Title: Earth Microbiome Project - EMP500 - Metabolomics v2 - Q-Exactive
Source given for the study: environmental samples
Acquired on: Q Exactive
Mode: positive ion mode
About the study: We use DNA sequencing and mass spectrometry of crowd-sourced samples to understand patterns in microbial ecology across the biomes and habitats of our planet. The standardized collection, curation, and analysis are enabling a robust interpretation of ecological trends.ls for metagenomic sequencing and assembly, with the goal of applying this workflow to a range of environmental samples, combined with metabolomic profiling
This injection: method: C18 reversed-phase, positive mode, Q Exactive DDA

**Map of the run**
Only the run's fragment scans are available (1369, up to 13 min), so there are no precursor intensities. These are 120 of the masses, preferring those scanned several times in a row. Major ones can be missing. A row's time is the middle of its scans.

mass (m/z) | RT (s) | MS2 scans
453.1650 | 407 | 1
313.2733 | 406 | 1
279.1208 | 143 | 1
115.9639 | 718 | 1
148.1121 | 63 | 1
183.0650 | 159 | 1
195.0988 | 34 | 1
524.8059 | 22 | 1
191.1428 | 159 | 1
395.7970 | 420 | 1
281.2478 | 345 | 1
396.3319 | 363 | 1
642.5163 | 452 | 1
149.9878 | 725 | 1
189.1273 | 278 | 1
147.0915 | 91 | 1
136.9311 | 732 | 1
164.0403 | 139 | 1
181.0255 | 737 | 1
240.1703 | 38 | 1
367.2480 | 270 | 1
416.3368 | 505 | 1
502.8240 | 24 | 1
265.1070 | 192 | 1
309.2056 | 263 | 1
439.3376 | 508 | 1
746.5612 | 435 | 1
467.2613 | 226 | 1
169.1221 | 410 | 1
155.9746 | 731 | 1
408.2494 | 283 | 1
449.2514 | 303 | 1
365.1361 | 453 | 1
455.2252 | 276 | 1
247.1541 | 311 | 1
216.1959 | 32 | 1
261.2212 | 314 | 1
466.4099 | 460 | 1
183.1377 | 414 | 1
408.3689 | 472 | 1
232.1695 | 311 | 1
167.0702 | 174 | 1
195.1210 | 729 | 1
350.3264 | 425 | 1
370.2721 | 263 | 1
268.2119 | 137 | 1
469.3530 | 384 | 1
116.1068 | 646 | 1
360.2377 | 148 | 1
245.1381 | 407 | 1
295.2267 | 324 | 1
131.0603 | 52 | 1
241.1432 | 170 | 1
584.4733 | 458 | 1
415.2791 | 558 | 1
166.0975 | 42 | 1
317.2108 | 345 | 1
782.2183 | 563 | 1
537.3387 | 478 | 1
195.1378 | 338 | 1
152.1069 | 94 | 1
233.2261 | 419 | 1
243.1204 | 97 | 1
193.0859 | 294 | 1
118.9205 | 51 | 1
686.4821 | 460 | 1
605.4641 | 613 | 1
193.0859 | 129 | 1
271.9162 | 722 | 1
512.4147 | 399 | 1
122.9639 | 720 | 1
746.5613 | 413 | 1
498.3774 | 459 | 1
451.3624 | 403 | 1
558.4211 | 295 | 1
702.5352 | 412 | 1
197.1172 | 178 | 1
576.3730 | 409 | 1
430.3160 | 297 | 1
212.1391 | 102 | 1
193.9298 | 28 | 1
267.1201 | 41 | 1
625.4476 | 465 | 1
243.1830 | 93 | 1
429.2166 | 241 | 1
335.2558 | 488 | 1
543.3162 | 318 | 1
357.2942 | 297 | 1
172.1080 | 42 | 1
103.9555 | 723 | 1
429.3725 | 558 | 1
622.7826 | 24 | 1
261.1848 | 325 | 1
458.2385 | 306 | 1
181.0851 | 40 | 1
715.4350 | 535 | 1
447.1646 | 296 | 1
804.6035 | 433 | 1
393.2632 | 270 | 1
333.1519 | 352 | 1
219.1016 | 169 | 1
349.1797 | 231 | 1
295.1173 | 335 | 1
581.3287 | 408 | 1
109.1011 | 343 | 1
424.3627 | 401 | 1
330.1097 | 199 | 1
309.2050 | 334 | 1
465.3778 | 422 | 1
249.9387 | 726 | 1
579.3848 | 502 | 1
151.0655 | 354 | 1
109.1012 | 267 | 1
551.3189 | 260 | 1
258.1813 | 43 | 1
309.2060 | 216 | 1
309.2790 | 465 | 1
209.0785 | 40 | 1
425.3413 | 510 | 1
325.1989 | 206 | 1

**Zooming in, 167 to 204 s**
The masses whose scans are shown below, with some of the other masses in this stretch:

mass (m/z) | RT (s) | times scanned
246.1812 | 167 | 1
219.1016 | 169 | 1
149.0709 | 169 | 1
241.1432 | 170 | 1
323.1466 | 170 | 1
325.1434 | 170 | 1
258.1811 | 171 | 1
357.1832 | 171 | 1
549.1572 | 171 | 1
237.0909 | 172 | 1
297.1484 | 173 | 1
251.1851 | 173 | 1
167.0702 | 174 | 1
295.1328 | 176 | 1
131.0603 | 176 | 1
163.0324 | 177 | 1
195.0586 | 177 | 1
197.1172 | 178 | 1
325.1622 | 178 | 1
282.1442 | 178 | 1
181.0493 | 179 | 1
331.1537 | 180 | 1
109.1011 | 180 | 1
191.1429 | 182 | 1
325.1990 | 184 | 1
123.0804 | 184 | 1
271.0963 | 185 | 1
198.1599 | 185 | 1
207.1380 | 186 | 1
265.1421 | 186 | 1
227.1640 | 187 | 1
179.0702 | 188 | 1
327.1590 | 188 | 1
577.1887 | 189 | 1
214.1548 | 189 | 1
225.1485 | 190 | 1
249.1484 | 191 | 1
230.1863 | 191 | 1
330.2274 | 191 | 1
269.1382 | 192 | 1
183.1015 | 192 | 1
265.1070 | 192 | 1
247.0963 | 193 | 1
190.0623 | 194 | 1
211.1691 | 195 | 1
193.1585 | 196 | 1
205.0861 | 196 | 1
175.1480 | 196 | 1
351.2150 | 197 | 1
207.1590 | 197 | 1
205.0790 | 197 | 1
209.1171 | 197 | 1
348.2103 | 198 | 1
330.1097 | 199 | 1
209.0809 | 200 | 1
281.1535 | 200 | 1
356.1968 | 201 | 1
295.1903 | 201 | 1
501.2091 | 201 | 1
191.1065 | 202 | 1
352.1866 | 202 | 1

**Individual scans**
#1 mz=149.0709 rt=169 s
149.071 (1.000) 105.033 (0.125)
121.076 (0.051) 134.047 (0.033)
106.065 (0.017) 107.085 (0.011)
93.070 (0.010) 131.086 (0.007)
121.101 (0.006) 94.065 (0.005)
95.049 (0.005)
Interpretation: Ion C8H9N2O+, likely [M+H]+ of C8H8N2O; structure open. (p = 0.91).
Assigned peaks: m/z 149.071 C8H9N2O+ precursor; m/z 134.047 C7H6N2O+•; m/z 121.076 C7H9N2+; m/z 106.065 C7H8N+; m/z 105.033 C7H5O+; m/z 95.049 C6H7O+; m/z 94.065 C6H8N+; m/z 93.070 C7H9+
Possible structures for C8H8N2O [M+H]+ (probability): 5-methyl-1,3-dihydrobenzimidazol-2-one, Cc1ccc2[nH]c(=O)[nH]c2c1, p=0.28; 4-methyl-1,3-dihydrobenzimidazol-2-one, Cc1cccc2[nH]c(=O)[nH]c12, p=0.05; something else, p=0.67

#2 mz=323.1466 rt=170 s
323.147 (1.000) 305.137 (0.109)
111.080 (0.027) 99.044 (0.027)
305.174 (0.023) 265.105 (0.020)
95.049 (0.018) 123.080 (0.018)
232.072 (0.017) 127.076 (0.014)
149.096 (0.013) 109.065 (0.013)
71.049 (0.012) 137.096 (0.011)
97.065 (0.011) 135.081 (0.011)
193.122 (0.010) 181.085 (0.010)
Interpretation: Ion C15H24NaO6+, likely [M+Na]+ of C15H24O6; structure open. (p = 0.92).
Assigned peaks: m/z 323.147 C15H24NaO6+ precursor; m/z 305.137 C15H22NaO5+; m/z 265.105 C12H18NaO5+; m/z 193.122 C12H17O2+; m/z 181.085 C10H13O3+; m/z 149.096 C10H13O+; m/z 137.096 C9H13O+; m/z 135.081 C9H11O+; m/z 127.076 C7H11O2+; m/z 123.080 C8H11O+; m/z 111.080 C7H11O+; m/z 109.065 C7H9O+; m/z 99.044 C5H7O2+; m/z 97.065 C6H9O+; m/z 95.049 C6H7O+; m/z 71.049 C4H7O+

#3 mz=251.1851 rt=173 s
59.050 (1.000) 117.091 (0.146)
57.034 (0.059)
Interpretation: Ion C12H27O5+, likely [M+H]+ of C12H26O5; structure open. (p = 0.98). Likely class: Organooxygen compounds.
Assigned peaks: m/z 117.091 C6H13O2+; m/z 59.050 C3H7O+; m/z 57.034 C3H5O+
Possible structures for C12H26O5 [M+H]+ (probability): Tetrapropylene glycol, CC(O)COC(C)COC(C)COC(C)CO, p=0.48; CC(O)COCC(C)OC(C)COCC(C)O, p=0.05; 1-[2-[2-(2-hydroxypropoxy)propoxy]propoxy]propan-2-ol, CC(O)COCC(C)OCC(C)OCC(C)O, p=0.04; CC(O)COC(C)COCC(C)OCC(C)O, p=0.04; something else, p=0.39

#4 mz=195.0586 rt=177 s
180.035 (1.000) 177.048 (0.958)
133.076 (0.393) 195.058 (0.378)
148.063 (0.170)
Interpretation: Ion C9H11N2OS+, likely [M+H]+ of C9H10N2OS; structure open. (p = 0.93).
Assigned peaks: m/z 195.058 C9H11N2OS+ precursor; m/z 180.035 C8H8N2OS+•; m/z 177.048 C9H9N2S+; m/z 148.063 C8H8N2O+•; m/z 133.076 C8H9N2+

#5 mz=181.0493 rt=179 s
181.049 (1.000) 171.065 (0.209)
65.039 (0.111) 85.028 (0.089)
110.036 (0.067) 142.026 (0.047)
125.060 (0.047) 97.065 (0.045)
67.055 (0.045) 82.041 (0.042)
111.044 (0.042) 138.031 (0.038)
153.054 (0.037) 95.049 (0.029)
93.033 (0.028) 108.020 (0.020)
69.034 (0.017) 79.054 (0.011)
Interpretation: Ion formula C9H9O4+; adduct and structure open. (p = 1.00). Likely class: Benzene and substituted derivatives.
Assigned peaks: m/z 181.049 C9H9O4+ precursor; m/z 153.054 C8H9O3+; m/z 142.026 C6H6O4+•; m/z 138.031 C7H6O3+•; m/z 125.060 C7H9O2+; m/z 111.044 C6H7O2+; m/z 110.036 C6H6O2+•; m/z 97.065 C6H9O+; m/z 95.049 C6H7O+; m/z 93.033 C6H5O+; m/z 85.028 C4H5O2+; m/z 79.054 C6H7+; m/z 69.034 C4H5O+; m/z 67.055 C5H7+; m/z 65.039 C5H5+

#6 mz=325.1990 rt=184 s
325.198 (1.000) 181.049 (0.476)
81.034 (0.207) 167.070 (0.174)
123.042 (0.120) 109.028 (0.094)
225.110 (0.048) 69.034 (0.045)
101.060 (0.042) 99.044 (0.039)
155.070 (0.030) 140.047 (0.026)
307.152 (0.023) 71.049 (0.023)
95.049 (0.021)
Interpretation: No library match. No formula scored well. Fragments with one fitting formula: 155.070 C8H11O3+, 109.028 C6H5O2+, 101.060 C5H9O2+, 99.044 C5H7O2+, 81.034 C5H5O+, 69.034 C4H5O+.

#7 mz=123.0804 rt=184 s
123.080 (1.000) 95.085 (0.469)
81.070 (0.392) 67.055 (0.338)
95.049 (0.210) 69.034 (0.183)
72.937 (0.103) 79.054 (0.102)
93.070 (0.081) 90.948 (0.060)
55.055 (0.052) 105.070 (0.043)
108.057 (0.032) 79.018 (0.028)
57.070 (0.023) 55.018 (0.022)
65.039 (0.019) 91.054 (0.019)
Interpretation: Ion formula C8H11O+; adduct and structure open. (p = 1.00).
Assigned peaks: m/z 123.080 C8H11O+ precursor; m/z 105.070 C8H9+; m/z 95.085 C7H11+; m/z 95.049 C6H7O+; m/z 93.070 C7H9+; m/z 91.054 C7H7+; m/z 81.070 C6H9+; m/z 79.054 C6H7+; m/z 79.018 C5H3O+; m/z 69.034 C4H5O+; m/z 67.055 C5H7+; m/z 65.039 C5H5+; m/z 57.070 C4H9+; m/z 55.055 C4H7+; m/z 55.018 C3H3O+

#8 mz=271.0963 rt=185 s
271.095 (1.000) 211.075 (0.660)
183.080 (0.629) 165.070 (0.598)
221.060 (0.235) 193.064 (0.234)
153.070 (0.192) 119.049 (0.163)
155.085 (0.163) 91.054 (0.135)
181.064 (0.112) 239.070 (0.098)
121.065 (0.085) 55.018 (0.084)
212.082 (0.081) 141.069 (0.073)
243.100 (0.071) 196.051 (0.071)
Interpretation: [M+H]+ of C16H14O4; a weak lead is COc1cc(C=Cc2ccc(O)c(C=O)c2)ccc1O or something close to it. (p = 0.50). Likely class: Stilbenes.
Assigned peaks: m/z 271.095 C16H15O4+ precursor; m/z 239.070 C15H11O3+; m/z 221.060 C15H9O2+; m/z 212.082 C14H12O2+•; m/z 211.075 C14H11O2+; m/z 196.051 C13H8O2+•; m/z 193.064 C14H9O+; m/z 183.080 C13H11O+; m/z 181.064 C13H9O+; m/z 165.070 C13H9+; m/z 155.085 C12H11+; m/z 153.070 C12H9+; m/z 141.069 C11H9+; m/z 121.065 C8H9O+; m/z 119.049 C8H7O+; m/z 91.054 C7H7+; m/z 55.018 C3H3O+
Possible structures for C16H14O4 [M+H]+ (probability): COc1cc(C=Cc2ccc(O)c(C=O)c2)ccc1O, p=0.12; COc1cc(C=Cc2ccc(O)cc2)cc(C=O)c1O (in silico), p=0.05; something else, p=0.83

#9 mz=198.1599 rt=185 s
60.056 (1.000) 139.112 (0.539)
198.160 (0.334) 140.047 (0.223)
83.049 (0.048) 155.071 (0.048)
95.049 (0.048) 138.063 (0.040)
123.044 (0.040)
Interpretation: Ion C10H20N3O+, likely [M+H]+ of C10H19N3O; structure open. (p = 0.73).
Assigned peaks: m/z 198.160 C10H20N3O+ precursor; m/z 139.112 C9H15O+; m/z 95.049 C6H7O+; m/z 83.049 C5H7O+

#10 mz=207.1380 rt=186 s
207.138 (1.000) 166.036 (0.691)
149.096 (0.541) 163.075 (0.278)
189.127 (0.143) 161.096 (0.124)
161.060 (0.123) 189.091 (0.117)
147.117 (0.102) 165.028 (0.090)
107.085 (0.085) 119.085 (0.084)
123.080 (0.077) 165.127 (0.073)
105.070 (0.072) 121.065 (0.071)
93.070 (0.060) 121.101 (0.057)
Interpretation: Ion formula C13H19O2+; adduct and structure open. (p = 1.00).
Assigned peaks: m/z 207.138 C13H19O2+ precursor; m/z 189.127 C13H17O+; m/z 165.127 C11H17O+; m/z 163.075 C10H11O2+; m/z 161.096 C11H13O+; m/z 149.096 C10H13O+; m/z 147.117 C11H15+; m/z 123.080 C8H11O+; m/z 121.101 C9H13+; m/z 121.065 C8H9O+; m/z 119.085 C9H11+; m/z 107.085 C8H11+; m/z 105.070 C8H9+; m/z 93.070 C7H9+
Possible structures for C13H18O2 [M+H]+ (probability): 3,5,5-trimethyl-4-[(E)-3-oxobut-1-enyl]cyclohex-3-en-1-one, CC(=O)C=CC1=C(C)CC(=O)CC1(C)C, p=0.10; 4-Oxo-b-ionone, CC(=O)C=CC1=C(C)C(=O)CCC1(C)C, p=0.05; something else, p=0.85

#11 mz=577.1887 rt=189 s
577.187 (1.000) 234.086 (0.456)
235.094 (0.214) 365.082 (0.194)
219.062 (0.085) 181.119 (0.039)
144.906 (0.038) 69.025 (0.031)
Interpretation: Ion C26H34NaO13+, likely [M+Na]+ of C26H34O13; structure open. (p = 0.97). Likely class: Tannins.
Assigned peaks: m/z 577.187 C26H34NaO13+ precursor; m/z 235.094 C11H16NaO4+; m/z 234.086 C11H15NaO4+•; m/z 219.062 C10H12NaO4+
Possible structures for C26H34O13 [M+Na]+ (probability): COc1cc(C(=O)OCC2OC(Oc3c(OC)cc(CCCO)cc3OC)C(O)C(O)C2O)cc(OC)c1O (in silico), p=0.20; something else, p=0.80

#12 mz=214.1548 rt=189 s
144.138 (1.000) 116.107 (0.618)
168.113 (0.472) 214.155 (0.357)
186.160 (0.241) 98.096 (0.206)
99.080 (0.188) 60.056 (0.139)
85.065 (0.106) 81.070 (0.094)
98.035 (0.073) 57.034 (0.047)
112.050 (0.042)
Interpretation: Ion C10H20N3O2+, likely [M+H]+ of C10H19N3O2; structure open. (p = 0.98). Likely class: Carboxylic acids and derivatives.
Assigned peaks: m/z 214.155 C10H20N3O2+ precursor; m/z 186.160 C9H20N3O+; m/z 168.113 C8H14N3O+; m/z 144.138 C8H18NO+; m/z 116.107 C6H14NO+; m/z 112.050 C4H6N3O+; m/z 99.080 C6H11O+; m/z 98.096 C6H12N+; m/z 98.035 C3H4N3O+; m/z 85.065 C5H9O+; m/z 81.070 C6H9+; m/z 57.034 C3H5O+

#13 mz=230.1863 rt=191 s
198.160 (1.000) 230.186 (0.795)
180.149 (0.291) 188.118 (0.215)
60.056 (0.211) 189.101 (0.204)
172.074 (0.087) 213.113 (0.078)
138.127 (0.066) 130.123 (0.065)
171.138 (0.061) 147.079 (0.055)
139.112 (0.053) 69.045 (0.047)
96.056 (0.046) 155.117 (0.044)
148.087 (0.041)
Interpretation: Ion C11H24N3O2+, likely [M+H]+ of C11H23N3O2; structure open. (p = 0.84).
Assigned peaks: m/z 230.186 C11H24N3O2+ precursor; m/z 198.160 C10H20N3O+; m/z 180.149 C10H18N3+; m/z 171.138 C10H19O2+; m/z 155.117 C8H15N2O+; m/z 139.112 C9H15O+; m/z 138.127 C9H16N+; m/z 130.123 C7H16NO+; m/z 96.056 C4H6N3+; m/z 69.045 C3H5N2+

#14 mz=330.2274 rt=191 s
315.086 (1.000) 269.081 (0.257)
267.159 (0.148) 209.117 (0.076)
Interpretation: Ion formula probably C17H32NO5+. This scan alone may not settle the call. Some main peaks are unassigned, so the spectrum may be mixed.

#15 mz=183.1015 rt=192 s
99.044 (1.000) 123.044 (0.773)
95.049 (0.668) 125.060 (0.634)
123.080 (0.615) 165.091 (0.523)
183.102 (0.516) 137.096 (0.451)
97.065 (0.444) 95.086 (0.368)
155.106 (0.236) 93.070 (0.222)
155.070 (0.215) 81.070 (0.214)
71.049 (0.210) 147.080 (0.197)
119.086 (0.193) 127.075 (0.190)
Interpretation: Ion formula C10H15O3+; adduct and structure open. (p = 1.00).
Assigned peaks: m/z 183.102 C10H15O3+ precursor; m/z 165.091 C10H13O2+; m/z 155.106 C9H15O2+; m/z 155.070 C8H11O3+; m/z 147.080 C10H11O+; m/z 137.096 C9H13O+; m/z 127.075 C7H11O2+; m/z 125.060 C7H9O2+; m/z 123.080 C8H11O+; m/z 123.044 C7H7O2+; m/z 119.086 C9H11+; m/z 99.044 C5H7O2+; m/z 97.065 C6H9O+; m/z 95.086 C7H11+; m/z 95.049 C6H7O+; m/z 93.070 C7H9+; m/z 81.070 C6H9+; m/z 71.049 C4H7O+

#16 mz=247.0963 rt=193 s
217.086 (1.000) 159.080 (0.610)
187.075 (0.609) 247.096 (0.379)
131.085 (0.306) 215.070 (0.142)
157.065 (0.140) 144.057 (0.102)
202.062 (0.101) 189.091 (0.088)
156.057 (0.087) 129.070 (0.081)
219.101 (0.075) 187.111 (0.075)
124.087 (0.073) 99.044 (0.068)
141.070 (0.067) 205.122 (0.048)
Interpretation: Ion formula C14H15O4+; adduct and structure open. This scan alone may not settle the call. (p = 0.95).
Assigned peaks: m/z 247.096 C14H15O4+ precursor; m/z 219.101 C13H15O3+; m/z 217.086 C13H13O3+; m/z 215.070 C13H11O3+; m/z 202.062 C12H10O3+•; m/z 189.091 C12H13O2+; m/z 187.075 C12H11O2+; m/z 159.080 C11H11O+; m/z 157.065 C11H9O+; m/z 144.057 C10H8O+•; m/z 141.070 C11H9+; m/z 131.085 C10H11+; m/z 129.070 C10H9+; m/z 99.044 C5H7O2+

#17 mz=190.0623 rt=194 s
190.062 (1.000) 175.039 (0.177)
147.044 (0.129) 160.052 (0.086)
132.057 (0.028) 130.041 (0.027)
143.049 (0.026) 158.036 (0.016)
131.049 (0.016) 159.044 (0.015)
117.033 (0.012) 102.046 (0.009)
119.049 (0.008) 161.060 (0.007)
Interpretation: Probably not a sample metabolite as such: calcium adduct ion, CaC5H14N2O3+. (p = 0.70)

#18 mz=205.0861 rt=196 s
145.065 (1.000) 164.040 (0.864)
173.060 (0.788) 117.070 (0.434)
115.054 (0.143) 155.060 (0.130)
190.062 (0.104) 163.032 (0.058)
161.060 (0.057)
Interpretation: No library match. No formula scored well. Precursor loses CH4O to 173.060, C2H4O2 to 145.065. Fragments with one fitting formula: 117.070 C9H9+, 115.054 C9H7+.

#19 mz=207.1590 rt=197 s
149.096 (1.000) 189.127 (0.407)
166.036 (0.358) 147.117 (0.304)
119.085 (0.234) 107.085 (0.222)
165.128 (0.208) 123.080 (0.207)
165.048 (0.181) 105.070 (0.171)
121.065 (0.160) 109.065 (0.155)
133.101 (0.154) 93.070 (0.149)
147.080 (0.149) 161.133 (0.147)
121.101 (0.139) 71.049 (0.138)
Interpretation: Ion formula probably C10H23O4+.

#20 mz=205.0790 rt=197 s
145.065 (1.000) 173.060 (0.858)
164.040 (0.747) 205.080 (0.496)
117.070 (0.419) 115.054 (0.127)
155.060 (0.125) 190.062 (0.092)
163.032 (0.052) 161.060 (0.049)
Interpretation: Ion formula C11H13N2S+; adduct and structure open. This scan alone may not settle the call.

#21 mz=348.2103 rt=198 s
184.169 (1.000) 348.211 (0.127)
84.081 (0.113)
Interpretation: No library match. Formula candidates: C19H30N3OS+ 0.86. The first would be C19H29N3OS as [M+H]+. Assuming C19H30N3OS+: assigned product ions: 184.169 C11H22NO+, 84.081 C5H10N+.

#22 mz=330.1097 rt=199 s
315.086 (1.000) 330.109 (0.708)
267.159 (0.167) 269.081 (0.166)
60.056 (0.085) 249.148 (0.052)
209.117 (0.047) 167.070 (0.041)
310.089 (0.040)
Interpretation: Likely metal adduct ion. (p = 0.59)

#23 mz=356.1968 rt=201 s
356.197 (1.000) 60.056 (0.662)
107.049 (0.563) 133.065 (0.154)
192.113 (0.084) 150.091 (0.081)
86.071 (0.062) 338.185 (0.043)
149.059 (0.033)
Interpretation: Level 4: C20H25N3O3 | [M+H]+.
Assigned peaks: m/z 356.197 C20H26N3O3+ precursor; m/z 192.113 C10H14N3O+; m/z 150.091 C9H12NO+; m/z 149.059 C9H9O2+; m/z 133.065 C9H9O+; m/z 107.049 C7H7O+; m/z 86.071 C3H8N3+

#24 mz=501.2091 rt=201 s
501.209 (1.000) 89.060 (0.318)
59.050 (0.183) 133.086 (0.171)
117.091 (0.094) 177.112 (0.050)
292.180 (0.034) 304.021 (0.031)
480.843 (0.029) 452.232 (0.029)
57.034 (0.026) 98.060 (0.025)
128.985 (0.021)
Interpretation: Ion formula probably C25H34NaO9+. (p = 0.51).
Assigned peaks: m/z 501.209 C25H34NaO9+ precursor; m/z 292.180 C19H25NaO+•; m/z 177.112 C8H17O4+; m/z 133.086 C6H13O3+; m/z 117.091 C6H13O2+; m/z 89.060 C4H9O2+; m/z 59.050 C3H7O+; m/z 57.034 C3H5O+

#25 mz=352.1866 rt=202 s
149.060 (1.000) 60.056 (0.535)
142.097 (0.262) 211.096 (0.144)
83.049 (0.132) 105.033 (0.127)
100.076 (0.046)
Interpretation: Ion formula probably C17H26N3O5+. (p = 0.83). Likely class: Benzene and substituted derivatives.
Assigned peaks: m/z 211.096 C11H15O4+; m/z 149.060 C9H9O2+; m/z 142.097 C6H12N3O+; m/z 105.033 C7H5O+; m/z 100.076 C5H10NO+; m/z 83.049 C5H7O+

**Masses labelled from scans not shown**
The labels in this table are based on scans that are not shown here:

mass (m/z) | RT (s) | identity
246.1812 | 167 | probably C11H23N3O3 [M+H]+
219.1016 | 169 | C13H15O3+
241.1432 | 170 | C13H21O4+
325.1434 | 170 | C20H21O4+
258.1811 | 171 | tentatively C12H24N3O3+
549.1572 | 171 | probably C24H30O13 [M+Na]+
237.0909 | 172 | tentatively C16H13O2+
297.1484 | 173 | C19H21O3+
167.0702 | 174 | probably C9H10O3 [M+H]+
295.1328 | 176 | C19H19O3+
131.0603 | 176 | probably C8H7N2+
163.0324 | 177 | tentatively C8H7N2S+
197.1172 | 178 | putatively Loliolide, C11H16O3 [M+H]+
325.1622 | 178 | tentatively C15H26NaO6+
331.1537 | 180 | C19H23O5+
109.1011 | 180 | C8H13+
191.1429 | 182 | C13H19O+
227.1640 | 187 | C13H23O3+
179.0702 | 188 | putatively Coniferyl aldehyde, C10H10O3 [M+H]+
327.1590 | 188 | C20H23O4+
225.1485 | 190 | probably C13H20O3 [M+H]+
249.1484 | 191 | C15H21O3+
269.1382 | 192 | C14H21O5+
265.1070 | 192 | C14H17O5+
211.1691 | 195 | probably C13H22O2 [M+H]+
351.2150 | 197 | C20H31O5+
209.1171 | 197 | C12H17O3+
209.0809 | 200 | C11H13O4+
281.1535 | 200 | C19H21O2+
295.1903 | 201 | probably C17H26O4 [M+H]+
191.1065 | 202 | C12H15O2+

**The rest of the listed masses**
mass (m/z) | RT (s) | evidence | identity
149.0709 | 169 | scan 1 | probably C8H8N2O [M+H]+
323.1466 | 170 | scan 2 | probably C15H24O6 [M+Na]+
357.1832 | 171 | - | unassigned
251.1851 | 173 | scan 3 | probably C12H26O5 [M+H]+
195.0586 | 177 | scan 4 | probably C9H10N2OS [M+H]+
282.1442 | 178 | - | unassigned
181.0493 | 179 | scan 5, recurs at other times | C9H9O4+ (perhaps background, or a peak's tail)
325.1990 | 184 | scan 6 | unassigned
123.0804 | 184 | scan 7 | C8H11O+
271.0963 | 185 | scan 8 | tentatively COc1cc(C=Cc2ccc(O)c(C=O)c2)ccc1O or an isomer, C16H14O4 [M+H]+
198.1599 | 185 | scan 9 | probably C10H19N3O [M+H]+
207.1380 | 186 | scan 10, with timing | probably [M+H-H2O]+ of the molecule that gives 225.1485 (C13H20O3)
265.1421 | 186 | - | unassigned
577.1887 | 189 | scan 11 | probably C26H34O13 [M+Na]+
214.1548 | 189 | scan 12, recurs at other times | probably C10H19N3O2 [M+H]+ (perhaps background, or a peak's tail)
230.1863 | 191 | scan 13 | probably C11H23N3O2 [M+H]+
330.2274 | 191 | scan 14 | tentatively C17H32NO5+ (the spectrum may be mixed)
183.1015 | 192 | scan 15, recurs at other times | C10H15O3+ (perhaps background, or a peak's tail)
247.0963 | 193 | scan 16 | probably C14H15O4+
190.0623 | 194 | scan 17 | probably a calcium adduct ion
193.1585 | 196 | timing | probably [M+H-H2O]+ of the molecule that gives 211.1691 (C13H22O2)
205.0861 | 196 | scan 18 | unassigned
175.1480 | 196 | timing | probably [M+H-2H2O]+ of the molecule that gives 211.1691 (C13H22O2)
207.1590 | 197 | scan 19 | tentatively C10H23O4+
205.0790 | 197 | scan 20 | probably C11H13N2S+
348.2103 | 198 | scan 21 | unassigned
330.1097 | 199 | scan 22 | probably a metal adduct ion
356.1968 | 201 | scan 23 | probably C20H25N3O3 [M+H]+
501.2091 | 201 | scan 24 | tentatively C25H34NaO9+
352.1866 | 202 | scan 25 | tentatively C17H26N3O5+

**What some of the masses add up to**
- At 190 s, 2 masses probably come from one molecule, C13H20O3: 225.1485 [M+H]+ and 207.1380 [M+H-H2O]+.
- At 195 s, 3 masses probably come from one molecule, C13H22O2: 211.1691 [M+H]+, 193.1585 [M+H-H2O]+ and 175.1480 [M+H-2H2O]+.